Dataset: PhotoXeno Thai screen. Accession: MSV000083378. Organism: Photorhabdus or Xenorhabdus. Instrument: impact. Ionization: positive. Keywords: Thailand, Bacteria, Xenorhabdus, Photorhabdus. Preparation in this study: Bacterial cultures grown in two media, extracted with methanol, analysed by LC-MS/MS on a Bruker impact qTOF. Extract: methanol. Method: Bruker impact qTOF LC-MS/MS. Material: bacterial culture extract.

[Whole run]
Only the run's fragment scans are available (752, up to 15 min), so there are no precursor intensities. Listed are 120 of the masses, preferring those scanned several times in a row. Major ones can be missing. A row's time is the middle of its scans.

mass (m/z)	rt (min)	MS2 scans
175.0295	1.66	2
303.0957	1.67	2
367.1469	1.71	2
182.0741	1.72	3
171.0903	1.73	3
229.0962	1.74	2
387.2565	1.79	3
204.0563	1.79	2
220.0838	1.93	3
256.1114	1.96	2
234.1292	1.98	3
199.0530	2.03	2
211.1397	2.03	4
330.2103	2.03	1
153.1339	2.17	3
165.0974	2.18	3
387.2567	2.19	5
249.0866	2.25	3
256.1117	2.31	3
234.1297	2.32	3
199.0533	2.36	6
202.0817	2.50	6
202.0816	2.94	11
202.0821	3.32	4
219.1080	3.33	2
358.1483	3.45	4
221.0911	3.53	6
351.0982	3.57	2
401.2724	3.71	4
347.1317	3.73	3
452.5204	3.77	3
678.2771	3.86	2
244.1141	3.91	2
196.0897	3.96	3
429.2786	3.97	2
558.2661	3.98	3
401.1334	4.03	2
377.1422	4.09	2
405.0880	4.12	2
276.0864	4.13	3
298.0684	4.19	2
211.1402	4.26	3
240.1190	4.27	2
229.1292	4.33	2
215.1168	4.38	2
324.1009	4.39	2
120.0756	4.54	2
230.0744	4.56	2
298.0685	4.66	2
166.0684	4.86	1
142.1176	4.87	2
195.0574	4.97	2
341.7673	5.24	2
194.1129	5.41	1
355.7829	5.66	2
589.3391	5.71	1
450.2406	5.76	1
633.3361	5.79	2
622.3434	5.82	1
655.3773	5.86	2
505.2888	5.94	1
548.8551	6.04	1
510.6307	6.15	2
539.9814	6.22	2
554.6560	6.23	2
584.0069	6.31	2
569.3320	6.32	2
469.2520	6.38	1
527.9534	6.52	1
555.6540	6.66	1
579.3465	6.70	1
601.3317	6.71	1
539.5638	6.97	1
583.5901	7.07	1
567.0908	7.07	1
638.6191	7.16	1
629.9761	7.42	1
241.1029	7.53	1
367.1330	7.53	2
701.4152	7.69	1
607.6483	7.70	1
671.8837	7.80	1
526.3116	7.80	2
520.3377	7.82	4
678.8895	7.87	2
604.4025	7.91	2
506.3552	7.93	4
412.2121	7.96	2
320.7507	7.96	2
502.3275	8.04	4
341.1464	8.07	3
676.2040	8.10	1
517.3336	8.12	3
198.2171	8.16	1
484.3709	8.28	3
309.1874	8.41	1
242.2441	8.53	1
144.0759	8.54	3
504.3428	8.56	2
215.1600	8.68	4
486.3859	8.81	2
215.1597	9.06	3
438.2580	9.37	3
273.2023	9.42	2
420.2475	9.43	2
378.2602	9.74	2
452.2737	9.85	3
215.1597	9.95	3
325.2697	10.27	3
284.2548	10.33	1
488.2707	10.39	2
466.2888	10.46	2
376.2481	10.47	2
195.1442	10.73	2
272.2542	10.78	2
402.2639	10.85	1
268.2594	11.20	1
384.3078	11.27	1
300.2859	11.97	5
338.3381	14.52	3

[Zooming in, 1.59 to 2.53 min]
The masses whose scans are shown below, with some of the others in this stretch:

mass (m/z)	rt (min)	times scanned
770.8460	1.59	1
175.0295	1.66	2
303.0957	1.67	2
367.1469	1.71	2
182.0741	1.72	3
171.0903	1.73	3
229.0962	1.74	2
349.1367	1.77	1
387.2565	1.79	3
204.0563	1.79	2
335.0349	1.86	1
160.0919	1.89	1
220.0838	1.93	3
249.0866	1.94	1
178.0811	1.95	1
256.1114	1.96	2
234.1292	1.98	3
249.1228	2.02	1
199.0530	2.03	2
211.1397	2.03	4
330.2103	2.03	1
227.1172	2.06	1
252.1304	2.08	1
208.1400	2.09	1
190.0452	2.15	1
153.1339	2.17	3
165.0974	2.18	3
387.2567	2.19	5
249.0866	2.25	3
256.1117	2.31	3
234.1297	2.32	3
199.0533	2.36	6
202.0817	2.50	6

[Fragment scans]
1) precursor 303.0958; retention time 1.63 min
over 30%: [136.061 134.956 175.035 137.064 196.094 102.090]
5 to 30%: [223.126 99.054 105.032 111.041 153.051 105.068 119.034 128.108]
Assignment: By mass alone: 128.108 C7H14NO+. No confident formula. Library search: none.

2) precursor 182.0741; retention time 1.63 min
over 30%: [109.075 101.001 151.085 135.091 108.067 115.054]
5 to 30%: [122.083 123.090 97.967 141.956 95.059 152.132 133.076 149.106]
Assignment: No confident formula. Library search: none.

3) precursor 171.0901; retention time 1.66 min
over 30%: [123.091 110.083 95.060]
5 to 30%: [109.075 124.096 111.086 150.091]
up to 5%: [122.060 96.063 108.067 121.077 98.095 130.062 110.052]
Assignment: C11H11N2+ fits the precursor's mass; [M+H]+ of C11H10N2. Structure not assigned.

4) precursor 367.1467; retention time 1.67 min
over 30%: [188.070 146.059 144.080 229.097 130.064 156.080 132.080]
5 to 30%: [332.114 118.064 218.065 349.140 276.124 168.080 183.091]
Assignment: Assigned ions: 229.097 C13H13N2O2+, 188.070 C11H10NO2+, 146.059 C9H8NO+. C17H22N2O7, [M+H]+: 1-beta-D-Glucopyranosyl-L-tryptophan or an isomer (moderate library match). NC(Cc1cn(C2OC(CO)C(O)C(O)C2O)c2ccccc12)C(=O)O. Belongs to Nucleosides, nucleotides, and analogues / Nucleoside and nucleotide analogues.

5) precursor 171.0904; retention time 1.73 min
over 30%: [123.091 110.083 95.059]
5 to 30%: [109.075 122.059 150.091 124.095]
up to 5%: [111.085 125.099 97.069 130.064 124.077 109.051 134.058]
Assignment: Ion formula probably C11H11N2+. This ion alone may not settle the call.

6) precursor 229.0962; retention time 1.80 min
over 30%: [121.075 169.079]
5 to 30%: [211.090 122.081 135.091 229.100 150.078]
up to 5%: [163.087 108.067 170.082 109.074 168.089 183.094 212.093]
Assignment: Peaks explained: 163.087 C9H11N2O+, 121.075 C7H9N2+. Ion formula probably C13H13N2O2+. (p = 0.63)

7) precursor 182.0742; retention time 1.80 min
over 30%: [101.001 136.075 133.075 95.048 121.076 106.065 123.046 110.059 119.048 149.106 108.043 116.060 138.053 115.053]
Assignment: No confident formula. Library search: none.

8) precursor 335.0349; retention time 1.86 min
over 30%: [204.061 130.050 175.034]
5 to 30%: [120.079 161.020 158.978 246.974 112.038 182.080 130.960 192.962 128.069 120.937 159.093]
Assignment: Tentative formulas, best first: C11H15N2O6S2+, score 0.27; C14H12ClN4O2S+, score 0.10. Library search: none.

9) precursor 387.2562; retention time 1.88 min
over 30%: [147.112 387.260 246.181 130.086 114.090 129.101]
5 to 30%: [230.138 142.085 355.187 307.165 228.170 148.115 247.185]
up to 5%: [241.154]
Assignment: Assigned product ions: 230.138 C11H20NO4+, 147.112 C6H15N2O2+, 142.085 C7H12NO2+, 130.086 C6H12NO2+, 129.101 C6H13N2O+, 114.090 C6H12NO+. Ion C18H35N4O5+, likely [M+H]+ of C18H34N4O5; structure open. (p = 1.00). Likely class: Polypeptides.
Possible structures for C18H34N4O5 [M+H]+ (probability):
15% CC(=O)NC(C(=O)NC(C(=O)NC(CCCCN)C(=O)O)C(C)C)C(C)C (in silico)
85% none of these

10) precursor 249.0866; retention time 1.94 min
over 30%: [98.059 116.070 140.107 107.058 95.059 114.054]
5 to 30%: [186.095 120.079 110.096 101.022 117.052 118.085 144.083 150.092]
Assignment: By mass alone: 118.085 C5H12NO2+, 116.070 C5H10NO2+. Tentative formulas, best first: C9H17N2O4S+, score 0.15. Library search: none.

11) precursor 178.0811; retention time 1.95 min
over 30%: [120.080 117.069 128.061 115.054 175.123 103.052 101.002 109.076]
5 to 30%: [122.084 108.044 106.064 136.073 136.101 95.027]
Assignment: No confident formula. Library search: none.

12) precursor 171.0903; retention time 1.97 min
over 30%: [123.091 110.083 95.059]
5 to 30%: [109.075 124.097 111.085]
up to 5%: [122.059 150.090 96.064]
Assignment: Ion formula probably C11H11N2+. This ion alone may not settle the call.

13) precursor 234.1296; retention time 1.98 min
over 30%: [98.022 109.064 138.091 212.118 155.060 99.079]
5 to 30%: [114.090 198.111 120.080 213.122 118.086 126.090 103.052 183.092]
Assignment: Tentative formulas, best first: C10H20NO5+, score 0.12. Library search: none.

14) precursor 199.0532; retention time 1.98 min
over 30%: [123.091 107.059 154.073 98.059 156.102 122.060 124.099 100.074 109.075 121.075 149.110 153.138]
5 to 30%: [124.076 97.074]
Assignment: Tentative formulas, best first: C8H11N2O2S+, score 0.31. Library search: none.

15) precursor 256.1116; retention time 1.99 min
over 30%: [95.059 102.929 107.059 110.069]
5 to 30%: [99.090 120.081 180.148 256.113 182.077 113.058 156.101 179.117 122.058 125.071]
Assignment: By mass alone: 99.090 C5H11N2+. No confident formula. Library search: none.

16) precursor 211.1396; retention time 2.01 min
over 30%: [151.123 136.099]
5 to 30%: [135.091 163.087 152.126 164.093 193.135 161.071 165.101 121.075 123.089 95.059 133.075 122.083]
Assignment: Fragments: 193.135 C11H17N2O+, 163.087 C9H11N2O+, 151.123 C9H15N2+, 135.091 C8H11N2+. Ion C11H19N2O2+, likely [M+H]+ of C11H18N2O2; structure open. (p = 0.72)

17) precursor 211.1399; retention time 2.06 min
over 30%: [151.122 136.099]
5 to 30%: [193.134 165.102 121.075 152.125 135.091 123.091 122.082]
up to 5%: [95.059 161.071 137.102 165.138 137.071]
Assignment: Fragment formulas: 193.134 C11H17N2O+, 165.102 C9H13N2O+, 151.122 C9H15N2+. Ion C11H19N2O2+, likely [M+H]+ of C11H18N2O2; structure open. (p = 0.74)

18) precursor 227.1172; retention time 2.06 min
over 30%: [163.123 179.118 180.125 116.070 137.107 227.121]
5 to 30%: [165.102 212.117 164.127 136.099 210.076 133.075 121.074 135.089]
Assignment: No confident formula. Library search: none.

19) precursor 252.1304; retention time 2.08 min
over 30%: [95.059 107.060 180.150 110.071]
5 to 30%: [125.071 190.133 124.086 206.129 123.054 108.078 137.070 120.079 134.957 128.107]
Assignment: Tentative formulas, best first: C12H18N3O3+, score 0.65. The first would be C12H17N3O3 as [M+H]+. Assuming C12H18N3O3+: fragments: 107.060 C6H7N2+, 95.059 C5H7N2+. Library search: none.

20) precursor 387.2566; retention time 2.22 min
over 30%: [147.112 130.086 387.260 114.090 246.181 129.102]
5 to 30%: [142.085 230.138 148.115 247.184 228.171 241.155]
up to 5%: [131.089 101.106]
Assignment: Assigned ions: 230.138 C11H20NO4+, 147.112 C6H15N2O2+, 142.085 C7H12NO2+, 130.086 C6H12NO2+, 129.102 C6H13N2O+, 114.090 C6H12NO+. Ion C18H35N4O5+, likely [M+H]+ of C18H34N4O5; structure open. (p = 1.00). Likely class: Polypeptides.
Possible structures for C18H34N4O5 [M+H]+ (probability):
15% CC(=O)NC(C(=O)NC(C(=O)NC(CCCCN)C(=O)O)C(C)C)C(C)C (in silico)
85% none of these

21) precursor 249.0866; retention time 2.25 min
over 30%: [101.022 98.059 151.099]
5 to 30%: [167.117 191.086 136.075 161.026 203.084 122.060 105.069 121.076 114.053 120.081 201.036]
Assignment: Tentative formulas, best first: C12H13N2O4+, score 0.59; C9H17N2O4S+, score 0.09. The first would be C12H12N2O4 as [M+H]+. Assuming C12H13N2O4+: fragments: 136.075 C8H10NO+, 122.060 C7H8NO+, 121.076 C7H9N2+, 105.069 C8H9+, 101.022 C4H5O3+, 98.059 C5H8NO+. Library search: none.

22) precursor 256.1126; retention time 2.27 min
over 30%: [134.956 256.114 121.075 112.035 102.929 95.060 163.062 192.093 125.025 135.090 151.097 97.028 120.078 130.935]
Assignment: By mass alone: 95.060 C5H7N2+. No confident formula. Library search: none.

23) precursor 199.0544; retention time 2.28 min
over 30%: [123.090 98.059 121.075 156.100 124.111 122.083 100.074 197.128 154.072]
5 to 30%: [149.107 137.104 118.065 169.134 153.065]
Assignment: No confident formula. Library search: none.

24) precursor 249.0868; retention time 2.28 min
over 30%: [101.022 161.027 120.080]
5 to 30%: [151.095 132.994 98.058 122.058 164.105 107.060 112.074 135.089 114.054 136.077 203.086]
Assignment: Tentative formulas, best first: C9H17N2O4S+, score 0.12. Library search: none.

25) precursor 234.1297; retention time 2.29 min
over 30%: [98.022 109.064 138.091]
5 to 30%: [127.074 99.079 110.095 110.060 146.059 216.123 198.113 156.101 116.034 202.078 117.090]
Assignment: Ion C10H20NO5+, likely [M+H]+ of C10H19NO5; structure open. This scan alone may not settle the call. (p = 0.73).
Possible structures for C10H19NO5 [M+H]+ (probability):
17% CC(O)C(C)(C)C(O)C(=O)NCCC(=O)O
83% none of these

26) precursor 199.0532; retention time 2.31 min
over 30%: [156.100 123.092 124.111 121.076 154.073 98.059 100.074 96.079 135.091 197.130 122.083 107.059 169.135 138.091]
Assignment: By mass alone: 123.092 C7H11N2+. No confident formula. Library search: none.

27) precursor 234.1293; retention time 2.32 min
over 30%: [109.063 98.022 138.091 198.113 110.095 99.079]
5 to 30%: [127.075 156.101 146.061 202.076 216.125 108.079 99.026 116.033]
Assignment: Ion formula probably C10H20NO5+. This scan alone may not settle the call. (p = 0.73).
Possible structures for C10H19NO5 [M+H]+ (probability):
15% CC(O)C(C)(C)C(O)C(=O)NCCC(=O)O
85% none of these

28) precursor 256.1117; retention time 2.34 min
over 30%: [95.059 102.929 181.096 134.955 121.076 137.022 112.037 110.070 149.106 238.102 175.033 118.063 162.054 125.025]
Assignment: Comes out with scan 25, and the two masses fit one molecule, C10H19NO5, as [M+H]+ there and [M+Na]+ here. From this scan alone: Precursor loses H2O to 238.102. No confident formula. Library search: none.

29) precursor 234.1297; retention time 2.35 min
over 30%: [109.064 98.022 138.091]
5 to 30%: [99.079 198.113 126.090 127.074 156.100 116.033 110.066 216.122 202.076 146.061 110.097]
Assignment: Ion formula probably C10H20NO5+. This scan alone may not settle the call. (p = 0.72).
Possible structures for C10H19NO5 [M+H]+ (probability):
15% CC(O)C(C)(C)C(O)C(=O)NCCC(=O)O
85% none of these

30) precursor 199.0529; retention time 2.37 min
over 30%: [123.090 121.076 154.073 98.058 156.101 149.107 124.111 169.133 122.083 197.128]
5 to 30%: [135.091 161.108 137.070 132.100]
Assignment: Tentative formulas, best first: C8H11N2O2S+, score 0.13. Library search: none.

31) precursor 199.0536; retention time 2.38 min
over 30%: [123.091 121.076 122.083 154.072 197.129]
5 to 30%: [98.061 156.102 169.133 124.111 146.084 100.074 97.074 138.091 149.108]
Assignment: Tentative formulas, best first: C8H11N2O2S+, score 0.19. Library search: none.

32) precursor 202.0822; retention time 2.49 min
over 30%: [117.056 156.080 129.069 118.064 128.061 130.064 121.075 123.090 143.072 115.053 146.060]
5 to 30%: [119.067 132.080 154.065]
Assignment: Peaks explained: 156.080 C11H10N+, 146.060 C9H8NO+, 130.064 C9H8N+, 129.069 C10H9+, 118.064 C8H8N+, 115.053 C9H7+. Ion C12H12NO2+, likely [M+H]+ of C12H11NO2; structure open. (p = 0.77)

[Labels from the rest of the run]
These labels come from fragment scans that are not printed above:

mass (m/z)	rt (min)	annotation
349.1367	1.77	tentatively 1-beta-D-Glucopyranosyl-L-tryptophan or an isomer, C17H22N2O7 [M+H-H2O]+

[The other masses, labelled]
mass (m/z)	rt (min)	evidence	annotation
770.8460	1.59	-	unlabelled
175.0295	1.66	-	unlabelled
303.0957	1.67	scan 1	unlabelled
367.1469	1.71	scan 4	tentatively 1-beta-D-Glucopyranosyl-L-tryptophan or an isomer, C17H22N2O7 [M+H]+
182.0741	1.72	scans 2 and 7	unlabelled
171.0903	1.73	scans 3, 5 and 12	probably C11H10N2 [M+H]+
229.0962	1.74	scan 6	tentatively C13H13N2O2+
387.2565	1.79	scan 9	probably C18H34N4O5 [M+H]+
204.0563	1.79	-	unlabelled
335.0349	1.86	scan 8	unlabelled
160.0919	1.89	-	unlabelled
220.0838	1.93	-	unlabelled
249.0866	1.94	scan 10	unlabelled
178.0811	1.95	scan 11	unlabelled
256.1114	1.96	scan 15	unlabelled
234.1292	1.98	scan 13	unlabelled
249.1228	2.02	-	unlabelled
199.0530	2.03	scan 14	unlabelled
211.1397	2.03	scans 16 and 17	probably C11H18N2O2 [M+H]+
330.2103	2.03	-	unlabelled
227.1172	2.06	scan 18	unlabelled
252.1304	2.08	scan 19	unlabelled
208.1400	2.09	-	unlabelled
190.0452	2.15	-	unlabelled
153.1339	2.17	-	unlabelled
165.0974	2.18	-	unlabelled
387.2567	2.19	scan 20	probably C18H34N4O5 [M+H]+
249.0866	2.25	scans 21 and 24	unlabelled
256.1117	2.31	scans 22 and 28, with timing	probably [M+Na]+ of the molecule that gives 234.1297 (C10H19NO5)
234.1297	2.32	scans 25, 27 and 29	probably C10H19NO5 [M+H]+
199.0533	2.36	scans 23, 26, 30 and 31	unlabelled
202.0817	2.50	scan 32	probably C12H11NO2 [M+H]+

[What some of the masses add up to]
- At 2.32 min, 2 masses probably come from one molecule, C10H19NO5: 234.1297 [M+H]+ and 256.1117 [M+Na]+.